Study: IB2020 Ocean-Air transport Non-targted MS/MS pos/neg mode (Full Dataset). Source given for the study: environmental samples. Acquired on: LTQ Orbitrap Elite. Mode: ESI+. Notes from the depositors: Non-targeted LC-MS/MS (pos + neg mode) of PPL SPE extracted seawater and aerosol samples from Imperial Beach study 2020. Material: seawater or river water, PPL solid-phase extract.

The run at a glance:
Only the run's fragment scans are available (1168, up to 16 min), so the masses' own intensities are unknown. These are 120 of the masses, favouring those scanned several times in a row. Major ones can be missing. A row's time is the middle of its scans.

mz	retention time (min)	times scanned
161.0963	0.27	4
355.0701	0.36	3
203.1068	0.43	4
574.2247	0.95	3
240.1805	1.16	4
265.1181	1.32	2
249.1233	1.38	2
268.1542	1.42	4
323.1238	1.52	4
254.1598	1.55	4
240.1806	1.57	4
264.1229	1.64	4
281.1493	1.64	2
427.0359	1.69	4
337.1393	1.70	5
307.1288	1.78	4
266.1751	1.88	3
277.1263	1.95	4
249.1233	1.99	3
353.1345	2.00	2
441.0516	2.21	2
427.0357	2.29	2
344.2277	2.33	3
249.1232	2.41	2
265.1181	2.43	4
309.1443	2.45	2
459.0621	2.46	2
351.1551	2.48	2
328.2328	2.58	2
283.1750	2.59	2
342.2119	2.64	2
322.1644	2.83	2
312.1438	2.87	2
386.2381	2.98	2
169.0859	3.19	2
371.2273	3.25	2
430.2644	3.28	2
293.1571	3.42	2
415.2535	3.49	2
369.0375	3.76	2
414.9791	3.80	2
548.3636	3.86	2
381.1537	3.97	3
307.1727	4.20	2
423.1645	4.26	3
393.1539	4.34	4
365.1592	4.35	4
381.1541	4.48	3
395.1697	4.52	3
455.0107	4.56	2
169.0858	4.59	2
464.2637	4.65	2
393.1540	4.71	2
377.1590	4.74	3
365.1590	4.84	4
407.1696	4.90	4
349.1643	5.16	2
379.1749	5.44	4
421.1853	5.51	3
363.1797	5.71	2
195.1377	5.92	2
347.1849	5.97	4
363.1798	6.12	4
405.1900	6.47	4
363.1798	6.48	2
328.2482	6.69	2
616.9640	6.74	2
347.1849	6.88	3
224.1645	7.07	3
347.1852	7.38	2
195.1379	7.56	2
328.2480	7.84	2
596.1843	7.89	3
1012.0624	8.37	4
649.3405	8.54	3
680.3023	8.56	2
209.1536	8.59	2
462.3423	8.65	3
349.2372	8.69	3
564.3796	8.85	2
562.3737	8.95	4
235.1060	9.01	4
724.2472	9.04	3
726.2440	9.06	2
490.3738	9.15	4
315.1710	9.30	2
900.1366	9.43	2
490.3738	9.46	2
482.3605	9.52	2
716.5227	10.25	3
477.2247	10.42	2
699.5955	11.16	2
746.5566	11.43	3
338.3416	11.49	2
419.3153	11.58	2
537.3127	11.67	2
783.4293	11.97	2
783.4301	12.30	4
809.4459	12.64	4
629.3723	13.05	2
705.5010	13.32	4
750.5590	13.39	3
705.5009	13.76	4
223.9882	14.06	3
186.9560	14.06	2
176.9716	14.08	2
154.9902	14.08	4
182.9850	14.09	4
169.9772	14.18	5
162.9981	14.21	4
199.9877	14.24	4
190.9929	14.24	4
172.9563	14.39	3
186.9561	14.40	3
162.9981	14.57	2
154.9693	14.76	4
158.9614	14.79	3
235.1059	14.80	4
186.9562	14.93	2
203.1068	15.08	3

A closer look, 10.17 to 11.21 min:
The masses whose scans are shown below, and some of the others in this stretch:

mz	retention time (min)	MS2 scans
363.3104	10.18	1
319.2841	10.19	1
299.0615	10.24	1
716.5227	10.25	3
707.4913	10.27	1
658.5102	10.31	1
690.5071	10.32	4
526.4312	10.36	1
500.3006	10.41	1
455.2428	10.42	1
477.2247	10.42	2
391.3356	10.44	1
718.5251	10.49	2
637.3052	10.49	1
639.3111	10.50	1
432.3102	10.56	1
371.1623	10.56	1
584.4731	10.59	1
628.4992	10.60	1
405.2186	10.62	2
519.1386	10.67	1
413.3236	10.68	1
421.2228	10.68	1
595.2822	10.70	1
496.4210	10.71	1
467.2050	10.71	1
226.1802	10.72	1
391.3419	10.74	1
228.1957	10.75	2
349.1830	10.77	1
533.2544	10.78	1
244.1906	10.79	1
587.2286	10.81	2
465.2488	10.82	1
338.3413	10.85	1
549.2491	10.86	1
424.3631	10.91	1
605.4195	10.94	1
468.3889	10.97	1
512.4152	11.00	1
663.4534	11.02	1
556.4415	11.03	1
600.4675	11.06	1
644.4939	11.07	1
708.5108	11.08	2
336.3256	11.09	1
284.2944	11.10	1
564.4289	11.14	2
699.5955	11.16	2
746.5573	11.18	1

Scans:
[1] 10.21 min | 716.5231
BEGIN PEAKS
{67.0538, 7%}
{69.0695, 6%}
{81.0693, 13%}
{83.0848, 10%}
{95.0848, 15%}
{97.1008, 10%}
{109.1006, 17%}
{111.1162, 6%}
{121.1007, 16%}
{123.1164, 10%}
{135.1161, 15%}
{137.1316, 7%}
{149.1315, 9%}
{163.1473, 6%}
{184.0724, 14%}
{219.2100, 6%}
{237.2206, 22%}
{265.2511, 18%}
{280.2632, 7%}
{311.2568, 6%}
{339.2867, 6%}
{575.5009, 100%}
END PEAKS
The ion is C39H75NO8P+. Confidence 1.00. Class: Glycerophospholipids.
Annotated peaks:
  575.5009 C37H67O4+
  339.2867 C21H39O3+
  311.2568 C19H35O3+
  280.2632 C18H34NO+
  265.2511 C18H33O+
  237.2206 C16H29O+
  219.2100 C16H27+
  184.0724 C5H15NO4P+
  163.1473 C12H19+
  149.1315 C11H17+
  137.1316 C10H17+
  135.1161 C10H15+
  123.1164 C9H15+
  121.1007 C9H13+
  111.1162 C8H15+
  109.1006 C8H13+
  97.1008 C7H13+
  95.0848 C7H11+
  83.0848 C6H11+
  81.0693 C6H9+
  69.0695 C5H9+
  67.0538 C5H7+

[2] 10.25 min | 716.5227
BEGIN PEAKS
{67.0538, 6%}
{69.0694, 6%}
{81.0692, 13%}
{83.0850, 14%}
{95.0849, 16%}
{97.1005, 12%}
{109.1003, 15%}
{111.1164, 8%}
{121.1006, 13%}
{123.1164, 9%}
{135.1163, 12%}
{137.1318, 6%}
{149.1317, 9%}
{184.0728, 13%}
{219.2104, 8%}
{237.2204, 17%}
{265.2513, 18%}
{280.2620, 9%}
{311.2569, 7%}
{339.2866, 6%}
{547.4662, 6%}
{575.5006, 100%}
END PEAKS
The ion is C39H75NO8P+. Confidence 1.00. Class: Glycerophospholipids.
Annotated peaks:
  575.5006 C37H67O4+
  339.2866 C21H39O3+
  311.2569 C19H35O3+
  280.2620 C18H34NO+
  265.2513 C18H33O+
  237.2204 C16H29O+
  219.2104 C16H27+
  184.0728 C5H15NO4P+
  149.1317 C11H17+
  137.1318 C10H17+
  135.1163 C10H15+
  123.1164 C9H15+
  121.1006 C9H13+
  111.1164 C8H15+
  109.1003 C8H13+
  97.1005 C7H13+
  95.0849 C7H11+
  83.0850 C6H11+
  81.0692 C6H9+
  69.0694 C5H9+
  67.0538 C5H7+

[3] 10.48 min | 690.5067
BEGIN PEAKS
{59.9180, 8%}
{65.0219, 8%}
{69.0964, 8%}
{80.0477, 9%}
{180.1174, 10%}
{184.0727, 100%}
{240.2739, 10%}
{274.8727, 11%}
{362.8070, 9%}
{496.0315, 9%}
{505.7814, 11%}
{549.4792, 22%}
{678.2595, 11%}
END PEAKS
Lipid: PC 29:1 (C37H72NO8P, [M+H]+).
Annotated peaks:
  184.0727 C5H15NO4P+

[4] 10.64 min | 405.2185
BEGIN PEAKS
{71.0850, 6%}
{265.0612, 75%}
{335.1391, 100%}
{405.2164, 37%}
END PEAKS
C23H34O4P+; most likely C23H33O4P as [M+H]+. No structure assigned. Confidence 0.86. Class: Organic phosphoric acids and derivatives.
Candidates for C23H33O4P [M+H]+, with the chance of each:
  CCC(C)(C)c1ccc(OP(=O)(OC)Oc2ccc(C(C)(C)CC)cc2)cc1 (in silico), p=0.17
  other, p=0.83
Annotated peaks:
  405.2164 C23H34O4P+ (precursor)
  335.1391 C18H24O4P+ (C5H10 lost)
  265.0612 C13H14O4P+
  71.0850 C5H11+

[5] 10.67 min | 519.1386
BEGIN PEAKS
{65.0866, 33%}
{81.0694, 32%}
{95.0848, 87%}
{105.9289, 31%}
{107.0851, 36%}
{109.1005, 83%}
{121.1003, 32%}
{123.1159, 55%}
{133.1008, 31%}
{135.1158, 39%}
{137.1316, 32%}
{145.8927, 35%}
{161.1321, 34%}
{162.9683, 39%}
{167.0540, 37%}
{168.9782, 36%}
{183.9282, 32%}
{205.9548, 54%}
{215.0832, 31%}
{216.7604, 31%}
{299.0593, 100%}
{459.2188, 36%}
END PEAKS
Likely siloxane background ion. A better scan would help confirm this. Confidence 0.93.

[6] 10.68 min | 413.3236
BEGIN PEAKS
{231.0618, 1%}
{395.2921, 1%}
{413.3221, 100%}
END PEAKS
The ion is C22H46NaO5+. Another ion of the same compound would help confirm this.

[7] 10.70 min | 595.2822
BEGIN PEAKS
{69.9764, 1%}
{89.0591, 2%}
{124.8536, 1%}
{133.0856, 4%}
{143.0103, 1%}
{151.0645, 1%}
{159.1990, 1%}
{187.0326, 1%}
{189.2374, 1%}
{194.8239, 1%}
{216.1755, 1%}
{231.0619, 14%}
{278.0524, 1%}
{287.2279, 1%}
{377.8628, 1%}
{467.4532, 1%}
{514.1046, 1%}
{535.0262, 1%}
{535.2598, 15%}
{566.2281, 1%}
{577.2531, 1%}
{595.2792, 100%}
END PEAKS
Best ion formula, uncertain: C35H37N4O5+. What was isolated is the M+2 isotope of that ion. Confidence 0.51.

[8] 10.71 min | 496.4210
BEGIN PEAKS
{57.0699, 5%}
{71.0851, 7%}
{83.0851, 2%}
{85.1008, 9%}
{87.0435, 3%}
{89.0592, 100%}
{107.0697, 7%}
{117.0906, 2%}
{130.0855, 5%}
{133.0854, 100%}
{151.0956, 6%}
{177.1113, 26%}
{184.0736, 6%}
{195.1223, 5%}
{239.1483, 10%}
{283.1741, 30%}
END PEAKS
C26H58NO7+; most likely C26H54O7 as [M+NH4]+. No structure assigned. Confidence 0.90. Class: Organooxygen compounds.
Annotated peaks:
  283.1741 C12H27O7+
  239.1483 C10H23O6+
  195.1223 C8H19O5+
  151.0956 C6H15O4+
  107.0697 C4H11O3+
  85.1008 C6H13+
  71.0851 C5H11+
  57.0699 C4H9+

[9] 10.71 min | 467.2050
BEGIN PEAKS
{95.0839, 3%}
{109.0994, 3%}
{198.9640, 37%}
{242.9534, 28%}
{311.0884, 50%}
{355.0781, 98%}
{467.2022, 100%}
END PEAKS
Ranked ion formulas (unconfirmed): C19H35N2O9S+, score 0.48. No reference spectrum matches.

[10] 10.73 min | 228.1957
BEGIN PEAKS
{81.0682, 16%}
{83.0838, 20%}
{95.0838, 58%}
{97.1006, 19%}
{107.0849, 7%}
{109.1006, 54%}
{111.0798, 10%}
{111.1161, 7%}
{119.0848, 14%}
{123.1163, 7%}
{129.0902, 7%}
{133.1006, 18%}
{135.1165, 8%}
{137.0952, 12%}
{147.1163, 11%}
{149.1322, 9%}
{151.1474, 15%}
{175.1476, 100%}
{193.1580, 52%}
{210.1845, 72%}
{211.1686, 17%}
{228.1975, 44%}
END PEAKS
The ion is C13H26NO2+. Confidence 1.00. Class: Fatty Acyls.
Annotated peaks:
  211.1686 C13H23O2+ (NH3 lost)
  210.1845 C13H24NO+ (H2O lost)
  193.1580 C13H21O+ (H2O + NH3 lost)
  175.1476 C13H19+ (2 H2O + NH3 lost)
  151.1474 C11H19+ (C2H7NO2 lost)
  149.1322 C11H17+
  147.1163 C11H15+
  135.1165 C10H15+
  133.1006 C10H13+
  129.0902 C7H13O2+ (C6H13N lost)
  123.1163 C9H15+
  119.0848 C9H11+
  111.1161 C8H15+
  111.0798 C7H11O+
  109.1006 C8H13+
  107.0849 C8H11+
  97.1006 C7H13+

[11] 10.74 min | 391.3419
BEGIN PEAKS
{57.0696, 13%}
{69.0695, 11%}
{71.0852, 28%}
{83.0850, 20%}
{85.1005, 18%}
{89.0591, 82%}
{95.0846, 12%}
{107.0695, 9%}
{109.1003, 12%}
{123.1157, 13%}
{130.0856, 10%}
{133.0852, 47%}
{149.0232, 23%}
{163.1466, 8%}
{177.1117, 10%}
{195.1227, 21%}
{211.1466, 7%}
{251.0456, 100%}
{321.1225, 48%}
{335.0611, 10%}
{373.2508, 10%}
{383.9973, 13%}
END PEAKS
C22H47O5+; most likely C22H46O5 as [M+H]+. No structure assigned. Confidence 0.79.
Candidates for C22H46O5 [M+H]+, with the chance of each:
  2-[2-[2-(2-tetradecoxyethoxy)ethoxy]ethoxy]ethanol, CCCCCCCCCCCCCCOCCOCCOCCOCCO, p=0.44
  other, p=0.56
Annotated peaks:
  195.1227 C8H19O5+
  163.1466 C12H19+
  123.1157 C9H15+
  109.1003 C8H13+
  107.0695 C4H11O3+
  95.0846 C7H11+
  85.1005 C6H13+
  83.0850 C6H11+
  71.0852 C5H11+
  69.0695 C5H9+
  57.0696 C4H9+

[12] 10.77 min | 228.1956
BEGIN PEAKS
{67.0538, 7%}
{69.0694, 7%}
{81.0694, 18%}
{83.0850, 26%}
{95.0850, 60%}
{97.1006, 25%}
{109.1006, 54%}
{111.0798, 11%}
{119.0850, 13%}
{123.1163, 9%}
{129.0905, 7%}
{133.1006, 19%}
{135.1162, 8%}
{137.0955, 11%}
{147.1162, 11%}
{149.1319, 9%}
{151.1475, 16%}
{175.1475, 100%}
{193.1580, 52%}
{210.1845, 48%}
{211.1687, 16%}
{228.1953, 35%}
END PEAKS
The ion is C13H26NO2+. Confidence 1.00. Class: Fatty Acyls.
Annotated peaks:
  228.1953 C13H26NO2+ (precursor)
  211.1687 C13H23O2+ (NH3 lost)
  210.1845 C13H24NO+ (H2O lost)
  193.1580 C13H21O+ (H2O + NH3 lost)
  175.1475 C13H19+ (2 H2O + NH3 lost)
  151.1475 C11H19+ (C2H7NO2 lost)
  149.1319 C11H17+
  147.1162 C11H15+
  135.1162 C10H15+
  133.1006 C10H13+
  129.0905 C7H13O2+ (C6H13N lost)
  123.1163 C9H15+
  119.0850 C9H11+
  111.0798 C7H11O+
  109.1006 C8H13+
  97.1006 C7H13+
  95.0850 C7H11+
  83.0850 C6H11+
  81.0694 C6H9+
  69.0694 C5H9+
  67.0538 C5H7+

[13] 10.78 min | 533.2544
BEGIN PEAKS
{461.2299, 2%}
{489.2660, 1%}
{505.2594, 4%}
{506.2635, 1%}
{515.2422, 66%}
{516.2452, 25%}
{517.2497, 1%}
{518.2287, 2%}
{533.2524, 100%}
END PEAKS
Best ion formula, uncertain: C33H33N4O3+. Confidence 0.60.
Annotated peaks:
  533.2524 C33H33N4O3+ (precursor)
  515.2422 C33H31N4O2+ (H2O lost)
  505.2594 C32H33N4O2+ (CO lost)

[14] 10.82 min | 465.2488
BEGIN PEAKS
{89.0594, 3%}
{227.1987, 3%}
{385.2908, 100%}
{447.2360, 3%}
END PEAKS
Best ion formula, uncertain: C20H42NaO8S+. Confidence 0.68.
Annotated peaks:
  385.2908 C20H42NaO5+ (SO3 lost)

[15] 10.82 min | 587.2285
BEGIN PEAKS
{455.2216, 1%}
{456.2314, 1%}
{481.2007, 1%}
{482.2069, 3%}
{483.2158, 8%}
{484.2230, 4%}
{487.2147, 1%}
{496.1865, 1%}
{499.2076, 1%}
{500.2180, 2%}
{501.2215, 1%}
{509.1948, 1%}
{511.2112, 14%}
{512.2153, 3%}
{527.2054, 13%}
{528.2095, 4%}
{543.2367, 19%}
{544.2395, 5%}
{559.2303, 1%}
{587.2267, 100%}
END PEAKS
Best ion formula, uncertain: C35H31N4O5+. A better scan would help confirm this. Confidence 0.73.
Candidates for C35H30N4O5 [M+H]+, with the chance of each:
  C=CC1=C(C)c2cc3[nH]c(c(C=CC(=O)O)c3C)c3c4nc(cc5[nH]c(cc1n2)c(C)c5C=C)C(C)=C4C(=O)C3C(=O)OC, p=0.27
  other, p=0.73
Annotated peaks:
  587.2267 C35H31N4O5+ (precursor)
  543.2367 C34H31N4O3+ (CO2 lost)
  527.2054 C33H27N4O3+ (C2H4O2 lost)
  511.2112 C33H27N4O2+ (C2H4O3 lost)
  456.2314 C33H30NO+

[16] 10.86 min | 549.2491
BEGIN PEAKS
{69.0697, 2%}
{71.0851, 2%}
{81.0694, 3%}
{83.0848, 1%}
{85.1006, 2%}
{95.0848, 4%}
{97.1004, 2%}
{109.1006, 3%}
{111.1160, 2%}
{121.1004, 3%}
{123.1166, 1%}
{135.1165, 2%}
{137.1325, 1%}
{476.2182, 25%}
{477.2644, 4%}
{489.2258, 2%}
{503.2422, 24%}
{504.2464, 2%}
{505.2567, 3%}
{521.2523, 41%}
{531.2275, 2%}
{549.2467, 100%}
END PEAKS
Best ion formula, uncertain: C33H33N4O4+. Confidence 0.68.
Candidates for C33H32N4O4 [M+H]+, with the chance of each:
  C=CC1=C(C)c2cc3[nH]c(c4c5[nH]c(cc6nc(cc1n2)C(C)=C6CC)c(C)c5C(=O)OC4=O)C(CCC=O)C3C (in silico), p=0.08
  C=Cc1c(C)c2cc3[nH]c(cc4nc(cc5nc(cc1[nH]2)C(C)=C5CCC(=O)O)C(CC(=O)O)=C4C)c(C)c3C=C, p=0.06
  other, p=0.86
Annotated peaks:
  549.2467 C33H33N4O4+ (precursor)
  521.2523 C32H33N4O3+ (CO lost)
  505.2567 C32H33N4O2+ (CO2 lost)
  503.2422 C32H31N4O2+ (CH2O2 lost)
  489.2258 C31H29N4O2+ (C2H4O2 lost)
  477.2644 C31H33N4O+ (C2O3 lost)
  135.1165 C10H15+
  121.1004 C9H13+
  109.1006 C8H13+
  97.1004 C7H13+
  95.0848 C7H11+
  85.1006 C6H13+
  81.0694 C6H9+
  71.0851 C5H11+
  69.0697 C5H9+

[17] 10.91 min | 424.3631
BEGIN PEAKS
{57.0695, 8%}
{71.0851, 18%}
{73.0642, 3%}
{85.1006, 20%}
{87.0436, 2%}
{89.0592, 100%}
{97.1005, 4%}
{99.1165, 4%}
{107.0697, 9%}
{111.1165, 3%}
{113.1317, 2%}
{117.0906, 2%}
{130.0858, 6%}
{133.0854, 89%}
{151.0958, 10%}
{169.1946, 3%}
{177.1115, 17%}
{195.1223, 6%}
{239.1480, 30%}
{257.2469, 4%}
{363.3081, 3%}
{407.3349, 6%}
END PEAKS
Likely Laureth-5, CCCCCCCCCCCCOCCOCCOCCOCCOCCO or a close isomer (C22H46O6, [M+NH4]+). Confidence 0.81. Class: Organooxygen compounds.
Annotated peaks:
  407.3349 C22H47O6+ (NH3 lost)
  239.1480 C10H23O6+
  195.1223 C8H19O5+
  151.0958 C6H15O4+
  107.0697 C4H11O3+
  97.1005 C7H13+
  85.1006 C6H13+
  71.0851 C5H11+
  57.0695 C4H9+

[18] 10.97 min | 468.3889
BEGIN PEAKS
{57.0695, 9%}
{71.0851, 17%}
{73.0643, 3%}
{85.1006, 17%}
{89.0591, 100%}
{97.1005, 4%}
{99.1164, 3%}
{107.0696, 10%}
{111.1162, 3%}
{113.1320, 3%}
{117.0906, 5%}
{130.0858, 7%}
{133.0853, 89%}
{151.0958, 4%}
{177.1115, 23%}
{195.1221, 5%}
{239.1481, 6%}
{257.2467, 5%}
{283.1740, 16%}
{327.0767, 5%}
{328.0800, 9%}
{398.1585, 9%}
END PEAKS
C24H54NO7+; most likely C24H50O7 as [M+NH4]+. No structure assigned. Confidence 0.81. Class: Organooxygen compounds.
Candidates for C24H50O7 [M+NH4]+, with the chance of each:
  Hexaethylene glycol monododecyl ether, CCCCCCCCCCCCOCCOCCOCCOCCOCCOCCO, p=0.38
  CCCCCCCCCCC(C)OCCOCCOCCOCCOCCOCCO (in silico), p=0.05
  other, p=0.57
Annotated peaks:
  283.1740 C12H27O7+
  257.2467 C16H33O2+
  239.1481 C10H23O6+
  195.1221 C8H19O5+
  117.0906 C6H13O2+
  107.0696 C4H11O3+
  97.1005 C7H13+
  85.1006 C6H13+
  71.0851 C5H11+
  57.0695 C4H9+

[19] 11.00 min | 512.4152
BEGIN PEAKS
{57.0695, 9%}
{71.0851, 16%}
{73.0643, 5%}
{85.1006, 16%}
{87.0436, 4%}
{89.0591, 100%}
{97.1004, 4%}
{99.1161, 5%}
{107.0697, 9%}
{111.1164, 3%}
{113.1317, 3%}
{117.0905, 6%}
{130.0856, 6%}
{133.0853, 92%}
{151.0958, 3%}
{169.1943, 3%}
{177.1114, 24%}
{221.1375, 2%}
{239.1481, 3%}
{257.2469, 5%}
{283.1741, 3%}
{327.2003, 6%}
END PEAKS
[M+NH4]+ of C26H54O8; a weak lead is Dodecylheptaglycol, CCCCCCCCCCCCOCCOCCOCCOCCOCCOCCOCCO or something close to it. Confidence 0.69. Class: Organooxygen compounds.
Annotated peaks:
  327.2003 C14H31O8+
  257.2469 C16H33O2+
  177.1114 C8H17O4+
  133.0853 C6H13O3+
  117.0905 C6H13O2+
  107.0697 C4H11O3+
  99.1161 C7H15+
  97.1004 C7H13+
  89.0591 C4H9O2+
  85.1006 C6H13+
  73.0643 C4H9O+
  71.0851 C5H11+
  57.0695 C4H9+

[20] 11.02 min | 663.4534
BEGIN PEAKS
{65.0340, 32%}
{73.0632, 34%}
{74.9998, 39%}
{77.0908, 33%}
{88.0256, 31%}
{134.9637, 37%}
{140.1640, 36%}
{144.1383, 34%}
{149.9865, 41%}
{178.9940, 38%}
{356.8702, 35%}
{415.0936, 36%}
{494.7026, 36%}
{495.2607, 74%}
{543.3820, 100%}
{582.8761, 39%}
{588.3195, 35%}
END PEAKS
The ion is C42H64O4P+. A better scan would help confirm this.

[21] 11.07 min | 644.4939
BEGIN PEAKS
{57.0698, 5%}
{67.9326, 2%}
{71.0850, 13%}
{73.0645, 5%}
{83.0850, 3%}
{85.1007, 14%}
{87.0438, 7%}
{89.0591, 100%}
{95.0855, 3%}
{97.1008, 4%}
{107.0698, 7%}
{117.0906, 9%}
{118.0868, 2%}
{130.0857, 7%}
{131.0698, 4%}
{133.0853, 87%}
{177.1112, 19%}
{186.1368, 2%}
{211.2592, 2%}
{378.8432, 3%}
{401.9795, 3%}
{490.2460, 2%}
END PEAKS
[M+NH4]+ of C32H66O11; a weak lead is CCCCCCCCCCCCOCCOCCOCCOCCOCCOCCOCCOCCOCCOCCO or something close to it. Confidence 0.52. Class: Organooxygen compounds.
Annotated peaks:
  177.1112 C8H17O4+
  133.0853 C6H13O3+
  117.0906 C6H13O2+
  107.0698 C4H11O3+
  97.1008 C7H13+
  89.0591 C4H9O2+
  87.0438 C4H7O2+
  85.1007 C6H13+
  73.0645 C4H9O+
  71.0850 C5H11+
  57.0698 C4H9+

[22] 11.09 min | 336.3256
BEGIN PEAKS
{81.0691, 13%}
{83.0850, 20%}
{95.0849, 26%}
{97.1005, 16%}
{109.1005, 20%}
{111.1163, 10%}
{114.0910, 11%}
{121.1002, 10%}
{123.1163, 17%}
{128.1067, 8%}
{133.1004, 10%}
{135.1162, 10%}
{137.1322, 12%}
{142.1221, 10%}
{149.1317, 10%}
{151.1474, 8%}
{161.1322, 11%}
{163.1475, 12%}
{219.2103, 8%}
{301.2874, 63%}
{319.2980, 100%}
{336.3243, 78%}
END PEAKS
The ion is C22H42NO+. Confidence 0.99.
Annotated peaks:
  336.3243 C22H42NO+ (precursor)
  319.2980 C22H39O+ (NH3 lost)
  301.2874 C22H37+ (H2O + NH3 lost)
  219.2103 C16H27+
  163.1475 C12H19+
  161.1322 C12H17+
  151.1474 C11H19+
  149.1317 C11H17+
  142.1221 C8H16NO+
  137.1322 C10H17+
  135.1162 C10H15+
  133.1004 C10H13+
  128.1067 C7H14NO+
  123.1163 C9H15+
  121.1002 C9H13+
  114.0910 C6H12NO+
  111.1163 C8H15+
  109.1005 C8H13+
  97.1005 C7H13+
  95.0849 C7H11+
  83.0850 C6H11+
  81.0691 C6H9+

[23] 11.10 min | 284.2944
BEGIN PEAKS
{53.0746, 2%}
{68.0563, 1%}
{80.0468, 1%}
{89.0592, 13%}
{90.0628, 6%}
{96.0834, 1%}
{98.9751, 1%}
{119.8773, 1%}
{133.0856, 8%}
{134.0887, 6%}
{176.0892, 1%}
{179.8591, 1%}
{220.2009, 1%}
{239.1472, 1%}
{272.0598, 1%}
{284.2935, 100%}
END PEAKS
The ion is C18H38NO+. A better scan would help confirm this.

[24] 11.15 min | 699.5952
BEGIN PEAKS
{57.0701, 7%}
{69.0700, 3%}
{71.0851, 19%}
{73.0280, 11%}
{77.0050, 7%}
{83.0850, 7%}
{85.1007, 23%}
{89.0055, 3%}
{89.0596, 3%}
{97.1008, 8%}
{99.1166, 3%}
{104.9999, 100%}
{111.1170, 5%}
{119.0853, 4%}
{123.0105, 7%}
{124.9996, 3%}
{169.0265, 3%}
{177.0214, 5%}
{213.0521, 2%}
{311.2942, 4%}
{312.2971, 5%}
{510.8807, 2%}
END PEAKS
Best ion formula, uncertain: C42H83O5S+. Confidence 0.89. Class: Carboxylic acids and derivatives.
Annotated peaks:
  311.2942 C20H39O2+
  177.0214 C6H9O4S+
  123.0105 C3H7O3S+
  111.1170 C8H15+
  104.9999 C3H5O2S+
  97.1008 C7H13+
  85.1007 C6H13+
  83.0850 C6H11+
  77.0050 C2H5OS+
  73.0280 C3H5O2+
  71.0851 C5H11+
  57.0701 C4H9+

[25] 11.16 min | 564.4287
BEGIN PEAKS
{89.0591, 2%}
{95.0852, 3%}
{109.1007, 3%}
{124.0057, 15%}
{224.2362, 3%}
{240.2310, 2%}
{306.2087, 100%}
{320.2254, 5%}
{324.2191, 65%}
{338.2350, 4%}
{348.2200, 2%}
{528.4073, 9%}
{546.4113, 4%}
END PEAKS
C30H62NO6S+; most likely C30H61NO6S as [M+H]+. No structure assigned. Confidence 0.99. Class: Fatty Acyls.
Candidates for C30H61NO6S [M+H]+, with the chance of each:
  CCCCCCCCCCCCCC(O)C(=O)NC(CS(=O)(=O)O)C(O)CCCCCCCCCCCC, p=0.13
  other, p=0.87
Annotated peaks:
  528.4073 C30H58NO4S+ (2 H2O lost)
  324.2191 C15H34NO4S+
  306.2087 C15H32NO3S+
  124.0057 C2H6NO3S+

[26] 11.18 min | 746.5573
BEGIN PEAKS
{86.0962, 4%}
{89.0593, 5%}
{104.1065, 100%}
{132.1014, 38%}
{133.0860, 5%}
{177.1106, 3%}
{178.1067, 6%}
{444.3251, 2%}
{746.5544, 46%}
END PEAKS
C44H76NO8+; most likely C44H75NO8 as [M+H]+. No structure assigned. Confidence 0.97. Class: Glycerolipids.
Annotated peaks:
  746.5544 C44H76NO8+ (precursor)
  178.1067 C7H16NO4+
  132.1014 C6H14NO2+
  104.1065 C5H14NO+
  86.0962 C5H12N+

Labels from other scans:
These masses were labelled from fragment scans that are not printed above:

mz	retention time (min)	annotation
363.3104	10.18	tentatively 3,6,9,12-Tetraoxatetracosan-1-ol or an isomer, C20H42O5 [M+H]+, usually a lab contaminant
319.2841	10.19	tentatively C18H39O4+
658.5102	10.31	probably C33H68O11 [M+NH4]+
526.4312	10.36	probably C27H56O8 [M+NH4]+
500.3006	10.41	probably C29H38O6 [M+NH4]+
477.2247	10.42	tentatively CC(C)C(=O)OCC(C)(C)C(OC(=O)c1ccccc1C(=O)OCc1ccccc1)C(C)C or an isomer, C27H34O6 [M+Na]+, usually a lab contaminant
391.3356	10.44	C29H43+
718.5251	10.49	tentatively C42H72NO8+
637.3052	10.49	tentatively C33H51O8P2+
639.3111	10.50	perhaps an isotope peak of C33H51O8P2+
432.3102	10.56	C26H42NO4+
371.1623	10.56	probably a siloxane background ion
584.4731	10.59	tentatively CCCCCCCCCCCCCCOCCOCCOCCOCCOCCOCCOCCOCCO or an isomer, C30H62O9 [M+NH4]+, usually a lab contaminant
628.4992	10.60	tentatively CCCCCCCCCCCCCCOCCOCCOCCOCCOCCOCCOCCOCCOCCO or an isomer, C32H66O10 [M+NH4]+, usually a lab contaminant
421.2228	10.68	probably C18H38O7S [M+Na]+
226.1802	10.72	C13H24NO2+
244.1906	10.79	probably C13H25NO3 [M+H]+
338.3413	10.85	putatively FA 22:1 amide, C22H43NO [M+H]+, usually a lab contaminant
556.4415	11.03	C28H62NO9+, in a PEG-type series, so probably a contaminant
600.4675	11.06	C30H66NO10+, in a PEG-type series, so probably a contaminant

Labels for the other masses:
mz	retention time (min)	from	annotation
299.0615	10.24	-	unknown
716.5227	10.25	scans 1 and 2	C39H75NO8P+
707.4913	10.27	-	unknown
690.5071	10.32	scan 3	PC 29:1, C37H72NO8P [M+H]+
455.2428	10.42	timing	probably [M+H]+ of the molecule that gives 477.2247 (C27H34O6), usually a lab contaminant
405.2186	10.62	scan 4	probably C23H33O4P [M+H]+
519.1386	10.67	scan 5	probably a siloxane background ion
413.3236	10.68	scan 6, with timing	probably [M+Na]+ of the molecule that gives 391.3419 (C22H46O5)
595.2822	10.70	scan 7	perhaps an isotope peak of C35H37N4O5+
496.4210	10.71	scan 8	probably C26H54O7 [M+NH4]+
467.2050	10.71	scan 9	unknown
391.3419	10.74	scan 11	probably C22H46O5 [M+H]+
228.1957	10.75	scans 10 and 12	C13H26NO2+
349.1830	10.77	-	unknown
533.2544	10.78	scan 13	tentatively C33H33N4O3+
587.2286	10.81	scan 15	tentatively C35H31N4O5+
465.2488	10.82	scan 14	tentatively C20H42NaO8S+
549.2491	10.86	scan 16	tentatively C33H33N4O4+
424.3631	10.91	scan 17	likely Laureth-5 or an isomer, C22H46O6 [M+NH4]+, usually a lab contaminant
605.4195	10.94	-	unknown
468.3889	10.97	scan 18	probably C24H50O7 [M+NH4]+, in a PEG-type series, so probably a contaminant
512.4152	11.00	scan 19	tentatively Dodecylheptaglycol or an isomer, C26H54O8 [M+NH4]+, usually a lab contaminant
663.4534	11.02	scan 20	probably C42H64O4P+
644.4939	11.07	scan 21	tentatively CCCCCCCCCCCCOCCOCCOCCOCCOCCOCCOCCOCCOCCOCCO or an isomer, C32H66O11 [M+NH4]+, usually a lab contaminant
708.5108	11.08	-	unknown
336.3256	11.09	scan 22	C22H42NO+
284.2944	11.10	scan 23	probably C18H38NO+
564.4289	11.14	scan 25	probably C30H61NO6S [M+H]+
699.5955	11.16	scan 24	tentatively C42H83O5S+
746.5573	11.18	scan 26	probably C44H75NO8 [M+H]+

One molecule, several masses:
- At 10.42 min, 2 masses probably come from one molecule, tentatively CC(C)C(=O)OCC(C)(C)C(OC(=O)c1ccccc1C(=O)OCc1ccccc1)C(C)C or an isomer (C27H34O6), usually a lab contaminant: 477.2247 [M+Na]+ and 455.2428 [M+H]+.
- At 10.74 min, 2 masses probably come from one molecule, C22H46O5: 391.3419 [M+H]+ and 413.3236 [M+Na]+.